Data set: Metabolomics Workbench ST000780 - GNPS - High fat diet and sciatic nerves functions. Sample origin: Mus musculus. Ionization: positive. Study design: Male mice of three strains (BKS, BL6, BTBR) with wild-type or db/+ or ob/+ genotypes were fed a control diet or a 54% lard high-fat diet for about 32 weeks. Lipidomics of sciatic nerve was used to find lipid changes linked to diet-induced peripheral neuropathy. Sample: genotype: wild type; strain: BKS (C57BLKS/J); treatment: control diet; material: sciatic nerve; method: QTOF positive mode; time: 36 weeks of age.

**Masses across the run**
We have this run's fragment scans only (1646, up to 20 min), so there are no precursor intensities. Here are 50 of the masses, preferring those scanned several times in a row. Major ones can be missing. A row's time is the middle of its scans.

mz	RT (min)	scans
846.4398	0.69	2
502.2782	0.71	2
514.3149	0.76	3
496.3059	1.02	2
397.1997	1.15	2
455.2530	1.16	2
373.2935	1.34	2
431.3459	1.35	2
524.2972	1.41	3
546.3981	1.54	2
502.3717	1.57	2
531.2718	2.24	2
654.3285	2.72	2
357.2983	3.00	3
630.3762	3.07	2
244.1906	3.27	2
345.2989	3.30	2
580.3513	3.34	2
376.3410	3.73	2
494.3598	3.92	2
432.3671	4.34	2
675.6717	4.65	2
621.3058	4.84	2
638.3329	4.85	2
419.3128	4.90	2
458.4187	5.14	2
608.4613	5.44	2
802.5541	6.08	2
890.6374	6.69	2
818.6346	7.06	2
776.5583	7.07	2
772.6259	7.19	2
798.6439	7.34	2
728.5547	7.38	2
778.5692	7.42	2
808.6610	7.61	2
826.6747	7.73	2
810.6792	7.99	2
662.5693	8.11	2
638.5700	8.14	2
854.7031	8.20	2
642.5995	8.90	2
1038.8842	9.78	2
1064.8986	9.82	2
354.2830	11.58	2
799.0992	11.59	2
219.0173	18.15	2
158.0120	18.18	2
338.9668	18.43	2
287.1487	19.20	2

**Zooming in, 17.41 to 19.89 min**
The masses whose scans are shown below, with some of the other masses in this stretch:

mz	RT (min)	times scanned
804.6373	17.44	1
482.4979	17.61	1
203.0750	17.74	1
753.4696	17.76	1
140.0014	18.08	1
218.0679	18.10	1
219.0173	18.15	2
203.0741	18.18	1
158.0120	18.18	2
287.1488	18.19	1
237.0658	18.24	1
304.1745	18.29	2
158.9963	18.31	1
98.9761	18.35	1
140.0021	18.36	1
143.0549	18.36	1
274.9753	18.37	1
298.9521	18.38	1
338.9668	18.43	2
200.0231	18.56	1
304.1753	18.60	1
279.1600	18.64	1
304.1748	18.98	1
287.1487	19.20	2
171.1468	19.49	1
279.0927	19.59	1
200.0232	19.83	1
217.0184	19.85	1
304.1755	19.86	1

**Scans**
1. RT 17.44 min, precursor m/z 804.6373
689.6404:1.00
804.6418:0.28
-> Composition C45H91NO8P+; not identified further. Confidence 1.00. Likely class: Glycerophospholipids.

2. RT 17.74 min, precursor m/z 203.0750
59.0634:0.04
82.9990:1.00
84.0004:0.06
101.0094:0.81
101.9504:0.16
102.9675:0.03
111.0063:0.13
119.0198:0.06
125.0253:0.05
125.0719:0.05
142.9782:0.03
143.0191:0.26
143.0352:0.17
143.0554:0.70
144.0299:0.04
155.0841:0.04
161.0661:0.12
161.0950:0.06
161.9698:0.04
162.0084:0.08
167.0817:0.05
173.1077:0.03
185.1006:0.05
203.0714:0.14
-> Losses from the precursor: C2H2O to 161.0661, C2H4O2 to 143.0554. Fragments with one fitting formula: 125.0719 C6H9N2O+.

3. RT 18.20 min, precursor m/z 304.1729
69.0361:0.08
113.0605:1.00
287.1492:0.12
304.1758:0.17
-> Ion C14H26NO6+, likely [M+NH4]+ of C14H22O6; structure open. Confidence 0.97. Likely class: Carboxylic acids and derivatives.
Assigned peaks:
- m/z 304.1758 precursor
- m/z 287.1492 C14H23O6+ loss of NH3
- m/z 113.0605 C6H9O2+
Candidates for C14H22O6 [M+NH4]+, with the chance of each:
- C=C(C)C(=O)OCCOCCOCCOC(=O)C(=C)C: 0.55
- other: 0.45

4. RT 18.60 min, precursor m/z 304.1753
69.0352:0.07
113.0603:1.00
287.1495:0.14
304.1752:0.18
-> Ion C14H26NO6+, likely [M+NH4]+ of C14H22O6; structure open. Confidence 0.97. Likely class: Carboxylic acids and derivatives.
Assigned peaks:
- m/z 304.1752 precursor
- m/z 287.1495 C14H23O6+ loss of NH3
- m/z 113.0603 C6H9O2+
Candidates for C14H22O6 [M+NH4]+, with the chance of each:
- C=C(C)C(=O)OCCOCCOCCOC(=O)C(=C)C: 0.55
- other: 0.45

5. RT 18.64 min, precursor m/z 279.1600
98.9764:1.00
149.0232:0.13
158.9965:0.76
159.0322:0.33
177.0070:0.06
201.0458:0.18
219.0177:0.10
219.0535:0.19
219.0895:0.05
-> Likely calcium adduct ion: CaC10H27N2O4+. Confidence 0.73.

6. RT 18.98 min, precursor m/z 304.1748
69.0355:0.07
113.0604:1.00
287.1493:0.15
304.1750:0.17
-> Ion C14H26NO6+, likely [M+NH4]+ of C14H22O6; structure open. Confidence 0.97. Likely class: Carboxylic acids and derivatives.
Assigned peaks:
- m/z 304.1750 precursor
- m/z 287.1493 C14H23O6+ loss of NH3
- m/z 113.0604 C6H9O2+
Candidates for C14H22O6 [M+NH4]+, with the chance of each:
- C=C(C)C(=O)OCCOCCOCCOC(=O)C(=C)C: 0.55
- other: 0.45

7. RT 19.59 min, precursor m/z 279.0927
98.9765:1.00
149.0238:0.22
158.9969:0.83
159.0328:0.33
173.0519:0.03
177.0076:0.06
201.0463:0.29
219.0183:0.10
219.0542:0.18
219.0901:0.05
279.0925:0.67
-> Composition C18H16OP+; not identified further. Some main peaks are unassigned, so the spectrum may be mixed.

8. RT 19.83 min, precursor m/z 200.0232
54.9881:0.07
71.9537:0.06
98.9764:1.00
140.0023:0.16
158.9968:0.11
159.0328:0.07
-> Likely calcium adduct ion: CaC6H10NO4+. Confidence 0.80.

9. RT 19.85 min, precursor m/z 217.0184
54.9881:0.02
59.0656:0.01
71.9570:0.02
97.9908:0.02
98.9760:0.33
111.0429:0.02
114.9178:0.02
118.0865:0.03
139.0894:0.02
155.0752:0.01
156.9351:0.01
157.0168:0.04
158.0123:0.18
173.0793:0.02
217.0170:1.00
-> Likely iron adduct ion: FeC10H11NO+. Confidence 0.55.

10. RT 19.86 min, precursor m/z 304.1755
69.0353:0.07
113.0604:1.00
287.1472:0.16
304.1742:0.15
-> Ion C14H26NO6+, likely [M+NH4]+ of C14H22O6; structure open. Confidence 0.97. Likely class: Carboxylic acids and derivatives.
Assigned peaks:
- m/z 304.1742 precursor
- m/z 287.1472 C14H23O6+ loss of NH3
- m/z 113.0604 C6H9O2+
Candidates for C14H22O6 [M+NH4]+, with the chance of each:
- C=C(C)C(=O)OCCOCCOCCOC(=O)C(=C)C: 0.55
- other: 0.45

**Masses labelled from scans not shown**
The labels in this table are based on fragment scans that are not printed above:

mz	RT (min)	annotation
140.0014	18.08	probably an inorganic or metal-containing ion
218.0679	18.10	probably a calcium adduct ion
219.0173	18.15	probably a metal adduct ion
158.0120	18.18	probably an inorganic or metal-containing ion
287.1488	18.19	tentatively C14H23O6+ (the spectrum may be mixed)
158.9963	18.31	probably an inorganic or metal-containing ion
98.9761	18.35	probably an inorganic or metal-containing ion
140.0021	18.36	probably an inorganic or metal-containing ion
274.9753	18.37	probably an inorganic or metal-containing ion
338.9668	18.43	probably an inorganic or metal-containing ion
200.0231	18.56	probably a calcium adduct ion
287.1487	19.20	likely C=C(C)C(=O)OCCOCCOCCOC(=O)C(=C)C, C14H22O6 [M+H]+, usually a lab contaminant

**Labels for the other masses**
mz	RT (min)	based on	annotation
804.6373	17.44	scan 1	C45H91NO8P+
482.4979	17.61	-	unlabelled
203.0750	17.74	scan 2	unlabelled
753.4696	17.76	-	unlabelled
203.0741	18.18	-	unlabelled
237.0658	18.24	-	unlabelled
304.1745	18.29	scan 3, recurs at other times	probably C14H22O6 [M+NH4]+ (perhaps background, or a peak's tail)
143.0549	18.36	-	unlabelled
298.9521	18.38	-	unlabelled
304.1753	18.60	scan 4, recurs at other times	probably C14H22O6 [M+NH4]+ (perhaps background, or a peak's tail)
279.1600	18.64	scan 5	probably a calcium adduct ion
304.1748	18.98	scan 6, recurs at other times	probably C14H22O6 [M+NH4]+ (perhaps background, or a peak's tail)
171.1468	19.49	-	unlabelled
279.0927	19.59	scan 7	probably C18H16OP+ (the spectrum may be mixed)
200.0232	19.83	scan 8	probably a calcium adduct ion
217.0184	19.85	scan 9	probably an iron adduct ion
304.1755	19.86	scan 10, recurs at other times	probably C14H22O6 [M+NH4]+ (perhaps background, or a peak's tail)